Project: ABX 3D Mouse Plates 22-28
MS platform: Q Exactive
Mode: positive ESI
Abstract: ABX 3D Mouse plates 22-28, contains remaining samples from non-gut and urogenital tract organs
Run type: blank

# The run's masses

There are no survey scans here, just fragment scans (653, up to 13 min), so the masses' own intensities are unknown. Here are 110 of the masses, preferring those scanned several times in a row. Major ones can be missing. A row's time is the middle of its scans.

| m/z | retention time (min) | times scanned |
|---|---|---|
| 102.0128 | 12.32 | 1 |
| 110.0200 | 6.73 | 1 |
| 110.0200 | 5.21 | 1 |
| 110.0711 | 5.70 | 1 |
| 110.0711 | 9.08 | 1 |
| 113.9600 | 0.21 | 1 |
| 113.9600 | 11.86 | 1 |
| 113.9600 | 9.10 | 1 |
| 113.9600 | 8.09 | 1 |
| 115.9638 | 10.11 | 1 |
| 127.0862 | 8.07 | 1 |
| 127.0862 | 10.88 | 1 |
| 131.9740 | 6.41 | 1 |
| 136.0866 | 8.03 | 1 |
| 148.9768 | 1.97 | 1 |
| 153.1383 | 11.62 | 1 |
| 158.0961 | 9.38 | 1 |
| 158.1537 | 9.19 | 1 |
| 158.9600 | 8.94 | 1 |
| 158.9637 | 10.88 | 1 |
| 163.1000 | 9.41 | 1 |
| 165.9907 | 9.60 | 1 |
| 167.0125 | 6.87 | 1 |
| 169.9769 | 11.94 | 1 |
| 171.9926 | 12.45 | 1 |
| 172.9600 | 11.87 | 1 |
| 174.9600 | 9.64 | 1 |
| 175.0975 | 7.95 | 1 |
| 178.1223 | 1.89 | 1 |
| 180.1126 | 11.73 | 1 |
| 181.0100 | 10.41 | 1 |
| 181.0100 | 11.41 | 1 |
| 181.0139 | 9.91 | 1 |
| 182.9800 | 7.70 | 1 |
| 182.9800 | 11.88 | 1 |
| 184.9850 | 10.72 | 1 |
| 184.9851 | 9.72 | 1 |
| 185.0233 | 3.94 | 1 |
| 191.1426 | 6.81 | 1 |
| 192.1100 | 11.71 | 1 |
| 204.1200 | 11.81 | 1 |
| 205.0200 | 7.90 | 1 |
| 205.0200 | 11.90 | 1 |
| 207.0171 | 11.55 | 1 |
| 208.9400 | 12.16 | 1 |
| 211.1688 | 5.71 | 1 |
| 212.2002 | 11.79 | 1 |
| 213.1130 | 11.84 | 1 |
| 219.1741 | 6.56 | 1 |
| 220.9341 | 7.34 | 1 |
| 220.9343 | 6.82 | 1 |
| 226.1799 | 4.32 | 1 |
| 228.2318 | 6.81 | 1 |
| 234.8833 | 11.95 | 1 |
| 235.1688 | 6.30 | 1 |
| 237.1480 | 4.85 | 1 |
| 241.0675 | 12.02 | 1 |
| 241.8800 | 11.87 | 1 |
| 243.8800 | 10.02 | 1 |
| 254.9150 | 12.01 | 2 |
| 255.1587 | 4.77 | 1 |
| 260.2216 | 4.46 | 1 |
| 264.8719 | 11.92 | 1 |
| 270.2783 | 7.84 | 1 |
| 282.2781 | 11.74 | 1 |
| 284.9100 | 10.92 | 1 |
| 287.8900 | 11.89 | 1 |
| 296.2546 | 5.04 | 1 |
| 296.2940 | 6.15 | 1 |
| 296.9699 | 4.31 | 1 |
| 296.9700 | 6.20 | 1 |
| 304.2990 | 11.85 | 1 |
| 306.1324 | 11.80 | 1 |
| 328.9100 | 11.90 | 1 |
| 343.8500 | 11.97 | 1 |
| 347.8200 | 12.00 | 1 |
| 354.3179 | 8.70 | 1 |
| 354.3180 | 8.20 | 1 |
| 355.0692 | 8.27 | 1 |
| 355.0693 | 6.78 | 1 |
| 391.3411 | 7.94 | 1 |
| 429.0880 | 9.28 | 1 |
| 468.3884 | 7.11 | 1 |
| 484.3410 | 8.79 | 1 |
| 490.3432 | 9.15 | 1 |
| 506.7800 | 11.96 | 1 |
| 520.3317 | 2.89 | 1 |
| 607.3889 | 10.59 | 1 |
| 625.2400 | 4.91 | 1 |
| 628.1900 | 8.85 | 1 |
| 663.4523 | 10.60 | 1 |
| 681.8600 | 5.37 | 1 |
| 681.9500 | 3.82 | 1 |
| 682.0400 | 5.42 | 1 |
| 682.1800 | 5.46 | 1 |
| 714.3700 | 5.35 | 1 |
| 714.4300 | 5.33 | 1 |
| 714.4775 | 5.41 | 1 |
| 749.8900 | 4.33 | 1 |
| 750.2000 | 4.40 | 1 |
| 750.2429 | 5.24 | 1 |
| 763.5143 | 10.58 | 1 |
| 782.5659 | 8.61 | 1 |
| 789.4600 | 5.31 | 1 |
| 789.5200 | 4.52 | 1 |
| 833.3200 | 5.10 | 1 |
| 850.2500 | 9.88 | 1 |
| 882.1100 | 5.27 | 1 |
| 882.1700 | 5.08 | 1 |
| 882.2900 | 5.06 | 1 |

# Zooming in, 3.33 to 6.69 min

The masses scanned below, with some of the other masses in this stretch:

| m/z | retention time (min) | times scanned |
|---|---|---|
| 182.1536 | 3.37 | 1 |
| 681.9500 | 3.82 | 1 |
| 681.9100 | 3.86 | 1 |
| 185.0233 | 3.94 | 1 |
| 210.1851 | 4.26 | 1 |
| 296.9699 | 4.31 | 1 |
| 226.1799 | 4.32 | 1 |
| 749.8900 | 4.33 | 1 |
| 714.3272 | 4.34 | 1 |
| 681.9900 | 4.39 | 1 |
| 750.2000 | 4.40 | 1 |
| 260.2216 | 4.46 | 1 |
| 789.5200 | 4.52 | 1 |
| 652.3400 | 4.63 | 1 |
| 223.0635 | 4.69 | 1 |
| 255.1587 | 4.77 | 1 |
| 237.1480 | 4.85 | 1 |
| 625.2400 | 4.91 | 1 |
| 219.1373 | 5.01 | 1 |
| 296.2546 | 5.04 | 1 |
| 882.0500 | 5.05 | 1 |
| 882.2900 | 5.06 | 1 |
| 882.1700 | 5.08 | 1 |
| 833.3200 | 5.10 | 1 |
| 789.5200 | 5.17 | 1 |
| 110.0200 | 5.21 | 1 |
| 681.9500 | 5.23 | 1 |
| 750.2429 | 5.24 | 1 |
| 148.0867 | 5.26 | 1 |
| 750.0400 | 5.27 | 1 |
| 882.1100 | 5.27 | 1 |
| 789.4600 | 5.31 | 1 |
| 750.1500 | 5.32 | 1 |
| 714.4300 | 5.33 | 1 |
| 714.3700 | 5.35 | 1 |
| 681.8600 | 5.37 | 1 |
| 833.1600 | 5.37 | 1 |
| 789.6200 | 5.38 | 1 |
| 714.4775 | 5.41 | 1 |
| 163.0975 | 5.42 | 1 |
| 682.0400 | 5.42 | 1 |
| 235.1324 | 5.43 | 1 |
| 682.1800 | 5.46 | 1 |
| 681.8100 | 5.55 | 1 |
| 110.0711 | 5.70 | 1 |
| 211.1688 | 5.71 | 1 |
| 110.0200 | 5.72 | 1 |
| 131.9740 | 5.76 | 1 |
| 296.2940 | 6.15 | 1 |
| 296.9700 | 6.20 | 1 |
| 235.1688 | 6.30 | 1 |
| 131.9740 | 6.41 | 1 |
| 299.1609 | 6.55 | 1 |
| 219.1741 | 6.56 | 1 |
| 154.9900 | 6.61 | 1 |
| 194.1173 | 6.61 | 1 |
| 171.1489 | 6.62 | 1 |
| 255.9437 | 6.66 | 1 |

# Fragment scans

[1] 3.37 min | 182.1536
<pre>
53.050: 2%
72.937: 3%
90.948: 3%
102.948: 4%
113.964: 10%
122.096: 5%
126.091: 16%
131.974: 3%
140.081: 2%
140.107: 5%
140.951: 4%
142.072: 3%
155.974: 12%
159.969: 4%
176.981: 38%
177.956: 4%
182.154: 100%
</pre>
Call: C11H20NO+; most likely C11H19NO as [M+H]+. No structure assigned.

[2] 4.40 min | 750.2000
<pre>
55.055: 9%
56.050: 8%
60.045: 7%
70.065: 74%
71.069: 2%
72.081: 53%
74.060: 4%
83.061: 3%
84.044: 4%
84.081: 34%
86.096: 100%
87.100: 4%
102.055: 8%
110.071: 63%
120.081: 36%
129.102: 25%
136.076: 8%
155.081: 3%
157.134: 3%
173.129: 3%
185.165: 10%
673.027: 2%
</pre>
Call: C25H40N3O23+ fits the precursor's mass; [M+H]+ of C25H39N3O23. Structure not assigned.
Annotated peaks: 185.165: C10H21N2O+; 136.076: C8H10NO+; 129.102: C6H13N2O+; 120.081: C8H10N+; 110.071: C5H8N3+; 102.055: C4H8NO2+; 86.096: C5H12N+; 84.081: C5H10N+; 74.060: C3H8NO+; 72.081: C4H10N+; 70.065: C4H8N+; 60.045: C2H6NO+; 56.050: C3H6N+; 55.055: C4H7+

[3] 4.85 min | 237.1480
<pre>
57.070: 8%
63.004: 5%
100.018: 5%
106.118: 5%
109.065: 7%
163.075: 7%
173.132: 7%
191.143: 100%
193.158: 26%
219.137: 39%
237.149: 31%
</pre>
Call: C14H21O3+; most likely C14H20O3 as [M+H]+. No structure assigned.
Annotated peaks: 237.149: C14H21O3+ (precursor); 219.137: C14H19O2+ (H2O lost); 193.158: C13H21O+ (CO2 lost); 191.143: C13H19O+ (CH2O2 lost); 173.132: C13H17+ (CH2O2 + H2O lost); 163.075: C10H11O2+ (C4H10O lost); 109.065: C7H9O+ (C7H12O2 lost); 57.070: C4H9+ (C10H12O3 lost)

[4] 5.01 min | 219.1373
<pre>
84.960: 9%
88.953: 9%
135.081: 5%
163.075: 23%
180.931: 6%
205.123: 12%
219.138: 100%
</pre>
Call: Ion formula C14H19O2+; adduct and structure open.
Annotated peaks: 219.138: C14H19O2+ (precursor); 205.123: C13H17O2+ (CH2 lost); 163.075: C10H11O2+ (C4H8 lost); 135.081: C9H11O+ (C5H8O lost)

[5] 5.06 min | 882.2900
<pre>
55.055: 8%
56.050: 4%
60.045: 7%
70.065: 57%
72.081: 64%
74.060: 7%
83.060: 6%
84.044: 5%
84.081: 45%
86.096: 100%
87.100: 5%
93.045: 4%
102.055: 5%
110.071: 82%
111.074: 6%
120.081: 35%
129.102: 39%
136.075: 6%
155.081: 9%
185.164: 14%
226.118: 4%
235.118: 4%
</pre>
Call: Fragments with one fitting formula: 120.081 C8H10N+, 110.071 C5H8N3+, 102.055 C4H8NO2+, 86.096 C5H12N+, 84.081 C5H10N+, 84.044 C4H6NO+, 83.060 C4H7N2+, 74.060 C3H8NO+, 72.081 C4H10N+, 70.065 C4H8N+, 60.045 C2H6NO+, 55.055 C4H7+. Commonly read as 120.081 (phenylalanine immonium), 110.071 (histidine immonium), 86.096 (leucine or isoleucine immonium), though other structures fit. No formula scored well. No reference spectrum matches.

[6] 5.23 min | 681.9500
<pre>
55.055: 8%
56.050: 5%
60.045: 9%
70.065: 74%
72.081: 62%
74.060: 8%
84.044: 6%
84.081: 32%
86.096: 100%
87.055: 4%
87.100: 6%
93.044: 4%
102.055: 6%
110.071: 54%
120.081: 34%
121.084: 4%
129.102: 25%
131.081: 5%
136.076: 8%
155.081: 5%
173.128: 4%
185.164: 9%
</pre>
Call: Fragments with one fitting formula: 131.081 C5H11N2O2+, 120.081 C8H10N+, 102.055 C4H8NO2+, 86.096 C5H12N+, 84.081 C5H10N+, 84.044 C4H6NO+, 74.060 C3H8NO+, 72.081 C4H10N+, 70.065 C4H8N+, 60.045 C2H6NO+, 55.055 C4H7+. Commonly read as 120.081 (phenylalanine immonium), 86.096 (leucine or isoleucine immonium), 84.081 (lysine or pipecolate immonium), though other structures fit. No formula scored well. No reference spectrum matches.

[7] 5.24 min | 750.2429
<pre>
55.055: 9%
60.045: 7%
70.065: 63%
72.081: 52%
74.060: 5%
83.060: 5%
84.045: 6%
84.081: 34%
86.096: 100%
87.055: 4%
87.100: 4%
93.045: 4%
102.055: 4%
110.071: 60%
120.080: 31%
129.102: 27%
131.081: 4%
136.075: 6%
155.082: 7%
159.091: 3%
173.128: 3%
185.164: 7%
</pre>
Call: C26H44N3O22+ fits the precursor's mass; [M+H]+ of C26H43N3O22. Structure not assigned.
Annotated peaks: 185.164: C10H21N2O+; 155.082: C7H11N2O2+; 136.075: C8H10NO+; 131.081: C5H11N2O2+; 129.102: C6H13N2O+; 120.080: C8H10N+; 110.071: C5H8N3+; 102.055: C4H8NO2+; 86.096: C5H12N+; 84.081: C5H10N+; 84.045: C4H6NO+; 83.060: C4H7N2+; 74.060: C3H8NO+; 72.081: C4H10N+; 70.065: C4H8N+; 60.045: C2H6NO+; 55.055: C4H7+

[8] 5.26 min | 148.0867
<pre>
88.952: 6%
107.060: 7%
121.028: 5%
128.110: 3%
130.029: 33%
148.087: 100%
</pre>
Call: Best ion formula, uncertain: C8H10N3+. This scan alone may not settle the call.

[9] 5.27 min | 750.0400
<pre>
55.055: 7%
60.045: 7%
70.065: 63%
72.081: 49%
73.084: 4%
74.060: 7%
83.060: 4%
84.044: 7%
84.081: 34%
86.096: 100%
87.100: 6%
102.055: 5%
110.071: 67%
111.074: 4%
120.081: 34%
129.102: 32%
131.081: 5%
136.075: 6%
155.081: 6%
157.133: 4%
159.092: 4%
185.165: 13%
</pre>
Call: Fragments with one fitting formula: 120.081 C8H10N+, 86.096 C5H12N+, 84.081 C5H10N+, 84.044 C4H6NO+, 74.060 C3H8NO+, 72.081 C4H10N+, 70.065 C4H8N+, 60.045 C2H6NO+, 55.055 C4H7+. Commonly read as 120.081 (phenylalanine immonium), 86.096 (leucine or isoleucine immonium), 84.081 (lysine or pipecolate immonium), though other structures fit. No formula scored well. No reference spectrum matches.

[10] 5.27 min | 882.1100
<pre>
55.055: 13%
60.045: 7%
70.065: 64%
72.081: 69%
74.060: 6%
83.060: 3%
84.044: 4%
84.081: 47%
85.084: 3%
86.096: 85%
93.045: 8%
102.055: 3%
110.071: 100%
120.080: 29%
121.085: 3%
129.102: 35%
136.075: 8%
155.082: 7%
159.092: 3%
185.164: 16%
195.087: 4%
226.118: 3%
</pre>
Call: Fragments with one fitting formula: 120.080 C8H10N+, 110.071 C5H8N3+, 93.045 C5H5N2+, 86.096 C5H12N+, 84.081 C5H10N+, 74.060 C3H8NO+, 72.081 C4H10N+, 70.065 C4H8N+, 60.045 C2H6NO+, 55.055 C4H7+. Commonly read as 120.080 (phenylalanine immonium), 110.071 (histidine immonium), 86.096 (leucine or isoleucine immonium), though other structures fit. No formula scored well. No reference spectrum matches.

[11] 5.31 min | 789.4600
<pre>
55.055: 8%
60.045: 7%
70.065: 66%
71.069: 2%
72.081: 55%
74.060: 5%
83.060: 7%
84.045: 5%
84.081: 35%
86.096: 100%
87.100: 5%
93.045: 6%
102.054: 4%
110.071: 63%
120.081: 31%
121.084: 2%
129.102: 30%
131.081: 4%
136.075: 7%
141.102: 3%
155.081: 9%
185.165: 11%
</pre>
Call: Fragments with one fitting formula: 120.081 C8H10N+, 110.071 C5H8N3+, 93.045 C5H5N2+, 86.096 C5H12N+, 84.081 C5H10N+, 84.045 C4H6NO+, 83.060 C4H7N2+, 74.060 C3H8NO+, 72.081 C4H10N+, 70.065 C4H8N+, 60.045 C2H6NO+, 55.055 C4H7+. Commonly read as 120.081 (phenylalanine immonium), 110.071 (histidine immonium), 84.081 (lysine or pipecolate immonium), though other structures fit. No formula scored well. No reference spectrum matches.

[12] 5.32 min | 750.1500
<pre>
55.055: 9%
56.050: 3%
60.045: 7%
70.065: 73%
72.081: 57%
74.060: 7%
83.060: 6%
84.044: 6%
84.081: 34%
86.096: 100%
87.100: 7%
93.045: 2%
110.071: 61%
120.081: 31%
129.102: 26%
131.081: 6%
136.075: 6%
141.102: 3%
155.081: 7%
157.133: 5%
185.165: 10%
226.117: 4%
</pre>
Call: Fragments with one fitting formula: 131.081 C5H11N2O2+, 120.081 C8H10N+, 110.071 C5H8N3+, 86.096 C5H12N+, 84.081 C5H10N+, 84.044 C4H6NO+, 83.060 C4H7N2+, 74.060 C3H8NO+, 72.081 C4H10N+, 70.065 C4H8N+, 60.045 C2H6NO+, 55.055 C4H7+. Commonly read as 120.081 (phenylalanine immonium), 110.071 (histidine immonium), 86.096 (leucine or isoleucine immonium), though other structures fit. No formula scored well. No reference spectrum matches.

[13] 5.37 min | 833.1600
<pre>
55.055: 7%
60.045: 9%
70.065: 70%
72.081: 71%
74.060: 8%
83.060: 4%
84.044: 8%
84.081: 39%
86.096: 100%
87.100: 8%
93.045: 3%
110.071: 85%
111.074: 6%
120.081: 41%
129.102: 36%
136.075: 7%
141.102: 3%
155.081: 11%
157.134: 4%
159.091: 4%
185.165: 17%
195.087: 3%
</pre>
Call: Fragments with one fitting formula: 120.081 C8H10N+, 110.071 C5H8N3+, 86.096 C5H12N+, 84.081 C5H10N+, 84.044 C4H6NO+, 74.060 C3H8NO+, 72.081 C4H10N+, 70.065 C4H8N+, 60.045 C2H6NO+, 55.055 C4H7+. Commonly read as 120.081 (phenylalanine immonium), 110.071 (histidine immonium), 86.096 (leucine or isoleucine immonium), though other structures fit. No formula scored well. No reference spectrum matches.

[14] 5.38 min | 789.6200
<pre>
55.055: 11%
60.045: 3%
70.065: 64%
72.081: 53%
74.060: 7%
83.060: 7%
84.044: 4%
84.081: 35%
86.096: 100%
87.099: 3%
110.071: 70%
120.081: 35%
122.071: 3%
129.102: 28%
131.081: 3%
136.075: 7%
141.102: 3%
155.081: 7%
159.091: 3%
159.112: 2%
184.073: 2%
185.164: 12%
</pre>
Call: Fragments with one fitting formula: 120.081 C8H10N+, 110.071 C5H8N3+, 86.096 C5H12N+, 84.081 C5H10N+, 83.060 C4H7N2+, 74.060 C3H8NO+, 72.081 C4H10N+, 70.065 C4H8N+, 55.055 C4H7+. Commonly read as 120.081 (phenylalanine immonium), 110.071 (histidine immonium), 84.081 (lysine or pipecolate immonium), though other structures fit. No formula scored well. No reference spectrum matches.

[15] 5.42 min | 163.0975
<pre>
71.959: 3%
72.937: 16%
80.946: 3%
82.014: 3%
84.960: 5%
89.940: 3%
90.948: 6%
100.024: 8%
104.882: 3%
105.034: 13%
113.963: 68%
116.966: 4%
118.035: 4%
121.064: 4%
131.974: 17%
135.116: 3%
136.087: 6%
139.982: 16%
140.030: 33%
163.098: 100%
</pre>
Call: Best ion formula, uncertain: C8H11N4+. This spectrum alone may not be enough to confirm it.

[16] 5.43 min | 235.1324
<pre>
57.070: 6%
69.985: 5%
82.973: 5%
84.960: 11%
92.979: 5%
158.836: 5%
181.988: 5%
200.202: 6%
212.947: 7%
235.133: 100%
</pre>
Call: Best ion formula, uncertain: C14H19O3+. This ion alone may not settle the call.

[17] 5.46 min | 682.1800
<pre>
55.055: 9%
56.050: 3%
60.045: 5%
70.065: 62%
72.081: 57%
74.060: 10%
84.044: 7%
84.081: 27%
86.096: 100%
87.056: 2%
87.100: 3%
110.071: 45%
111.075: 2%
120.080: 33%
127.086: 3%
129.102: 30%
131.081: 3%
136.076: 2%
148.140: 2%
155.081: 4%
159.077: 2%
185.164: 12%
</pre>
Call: Ion C21H36N3O22+; neutral C21H35N3O22, RDBE 6; structure open.
Annotated peaks: 185.164: C10H21N2O+; 129.102: C6H13N2O+; 120.080: C8H10N+; 110.071: C5H8N3+; 86.096: C5H12N+; 84.081: C5H10N+; 84.044: C4H6NO+; 74.060: C3H8NO+; 72.081: C4H10N+; 70.065: C4H8N+; 60.045: C2H6NO+; 55.055: C4H7+

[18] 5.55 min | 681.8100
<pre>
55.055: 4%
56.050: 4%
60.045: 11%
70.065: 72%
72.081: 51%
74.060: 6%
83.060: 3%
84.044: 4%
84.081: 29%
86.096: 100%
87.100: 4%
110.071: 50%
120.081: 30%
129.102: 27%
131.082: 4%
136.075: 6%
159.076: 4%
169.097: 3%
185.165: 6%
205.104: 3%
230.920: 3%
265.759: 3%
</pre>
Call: Fragments with one fitting formula: 120.081 C8H10N+, 110.071 C5H8N3+, 86.096 C5H12N+, 84.081 C5H10N+, 74.060 C3H8NO+, 72.081 C4H10N+, 70.065 C4H8N+, 60.045 C2H6NO+. Commonly read as 120.081 (phenylalanine immonium), 110.071 (histidine immonium), 86.096 (leucine or isoleucine immonium), though other structures fit. No formula scored well. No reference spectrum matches.

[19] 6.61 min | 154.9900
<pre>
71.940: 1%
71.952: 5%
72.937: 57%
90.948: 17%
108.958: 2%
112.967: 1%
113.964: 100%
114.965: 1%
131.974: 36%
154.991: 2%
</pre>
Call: Likely inorganic or metal-containing ion.

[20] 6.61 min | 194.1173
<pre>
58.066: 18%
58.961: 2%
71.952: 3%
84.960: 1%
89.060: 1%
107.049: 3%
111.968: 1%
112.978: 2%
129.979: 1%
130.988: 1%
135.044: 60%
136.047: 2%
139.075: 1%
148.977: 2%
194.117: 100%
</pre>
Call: C11H16NO2+; most likely C11H16NO2 as [M]+. No structure assigned.
Annotated peaks: 194.117: C11H16NO2+ (precursor); 135.044: C8H7O2+ (C3H9N lost); 107.049: C7H7O+ (C4H9NO lost); 58.066: C3H8N+ (C8H8O2 lost)
Candidates for C11H16NO2 [M]+, with the chance of each: (4-carboxyphenyl)methyl-trimethylazanium, C[N+](C)(C)Cc1ccc(C(=O)O)cc1: 48%; (3-carboxyphenyl)methyl-trimethylazanium, C[N+](C)(C)Cc1cccc(C(=O)O)c1: 3%; not listed: 49%

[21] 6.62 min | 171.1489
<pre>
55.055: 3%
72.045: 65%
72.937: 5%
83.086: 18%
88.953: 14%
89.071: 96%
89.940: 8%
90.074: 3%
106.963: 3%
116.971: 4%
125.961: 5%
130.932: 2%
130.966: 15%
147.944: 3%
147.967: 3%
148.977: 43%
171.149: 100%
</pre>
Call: [M+H]+ of C9H18N2O; best candidate, uncertain: 3-Cyclohexyl-1,1-dimethylurea, CN(C)C(=O)NC1CCCCC1.
Annotated peaks: 171.149: C9H19N2O+ (precursor); 89.071: C3H9N2O+ (C6H10 lost); 83.086: C6H11+ (C3H8N2O lost); 72.045: C3H6NO+ (C6H13N lost)
Candidates for C9H18N2O [M+H]+, with the chance of each: 3-Cyclohexyl-1,1-dimethylurea, CN(C)C(=O)NC1CCCCC1: 57%; not listed: 43%

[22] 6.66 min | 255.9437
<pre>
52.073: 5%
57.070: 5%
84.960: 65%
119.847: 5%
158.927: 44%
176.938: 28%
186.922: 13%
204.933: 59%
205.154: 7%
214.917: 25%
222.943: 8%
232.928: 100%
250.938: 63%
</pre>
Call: Likely inorganic or metal-containing ion.

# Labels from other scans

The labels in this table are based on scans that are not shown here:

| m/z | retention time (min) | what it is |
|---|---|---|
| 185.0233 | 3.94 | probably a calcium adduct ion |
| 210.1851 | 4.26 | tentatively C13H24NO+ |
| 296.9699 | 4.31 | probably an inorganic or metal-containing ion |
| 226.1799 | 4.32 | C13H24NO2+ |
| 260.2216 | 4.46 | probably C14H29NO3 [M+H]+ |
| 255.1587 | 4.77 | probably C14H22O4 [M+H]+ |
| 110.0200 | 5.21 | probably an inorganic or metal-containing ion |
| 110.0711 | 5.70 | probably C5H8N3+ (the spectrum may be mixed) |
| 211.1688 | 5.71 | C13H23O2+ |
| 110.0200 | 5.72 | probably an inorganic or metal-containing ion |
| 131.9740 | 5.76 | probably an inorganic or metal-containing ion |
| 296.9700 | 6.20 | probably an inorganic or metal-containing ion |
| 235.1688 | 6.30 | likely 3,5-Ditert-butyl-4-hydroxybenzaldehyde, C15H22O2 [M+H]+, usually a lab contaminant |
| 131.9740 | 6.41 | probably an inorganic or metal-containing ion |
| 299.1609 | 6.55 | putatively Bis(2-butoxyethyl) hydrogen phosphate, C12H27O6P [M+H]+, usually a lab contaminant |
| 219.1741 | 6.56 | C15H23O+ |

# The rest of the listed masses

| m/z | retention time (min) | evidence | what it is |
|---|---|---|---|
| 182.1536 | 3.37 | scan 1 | probably C11H19NO [M+H]+ |
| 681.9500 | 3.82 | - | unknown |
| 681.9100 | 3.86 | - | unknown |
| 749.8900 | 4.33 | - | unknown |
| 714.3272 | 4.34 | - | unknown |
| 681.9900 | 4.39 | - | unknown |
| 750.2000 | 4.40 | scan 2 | probably C25H39N3O23 [M+H]+ |
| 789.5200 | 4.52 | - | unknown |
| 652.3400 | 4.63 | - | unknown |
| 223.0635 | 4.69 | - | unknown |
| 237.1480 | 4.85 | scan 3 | probably C14H20O3 [M+H]+ |
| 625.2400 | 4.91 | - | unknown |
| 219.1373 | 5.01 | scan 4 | C14H19O2+ |
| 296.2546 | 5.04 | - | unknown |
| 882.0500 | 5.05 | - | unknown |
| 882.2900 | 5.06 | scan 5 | unknown |
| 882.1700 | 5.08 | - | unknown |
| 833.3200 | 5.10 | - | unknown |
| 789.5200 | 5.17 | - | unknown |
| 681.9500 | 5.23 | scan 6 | unknown |
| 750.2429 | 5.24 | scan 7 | probably C26H43N3O22 [M+H]+ |
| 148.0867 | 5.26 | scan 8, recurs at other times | tentatively C8H10N3+ (perhaps background, or a peak's tail) |
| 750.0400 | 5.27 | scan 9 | unknown |
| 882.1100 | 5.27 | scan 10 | unknown |
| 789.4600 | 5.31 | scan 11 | unknown |
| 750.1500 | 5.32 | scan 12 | unknown |
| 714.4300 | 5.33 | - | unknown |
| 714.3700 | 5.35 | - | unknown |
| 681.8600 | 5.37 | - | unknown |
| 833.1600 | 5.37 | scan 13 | unknown |
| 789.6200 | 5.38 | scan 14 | unknown |
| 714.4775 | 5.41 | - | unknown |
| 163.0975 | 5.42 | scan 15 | tentatively C8H11N4+ |
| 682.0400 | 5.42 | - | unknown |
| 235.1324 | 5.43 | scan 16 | tentatively C14H19O3+ |
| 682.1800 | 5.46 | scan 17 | C21H36N3O22+ |
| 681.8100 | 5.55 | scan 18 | unknown |
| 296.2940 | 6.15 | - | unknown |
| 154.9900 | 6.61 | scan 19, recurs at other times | probably an inorganic or metal-containing ion (perhaps background, or a peak's tail) |
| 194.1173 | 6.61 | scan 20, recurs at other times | probably C11H16NO2 [M]+ (perhaps background, or a peak's tail) |
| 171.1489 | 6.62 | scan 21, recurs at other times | tentatively 3-Cyclohexyl-1,1-dimethylurea, C9H18N2O [M+H]+ (perhaps background, or a peak's tail) |
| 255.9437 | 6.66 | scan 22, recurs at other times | probably an inorganic or metal-containing ion (perhaps background, or a peak's tail) |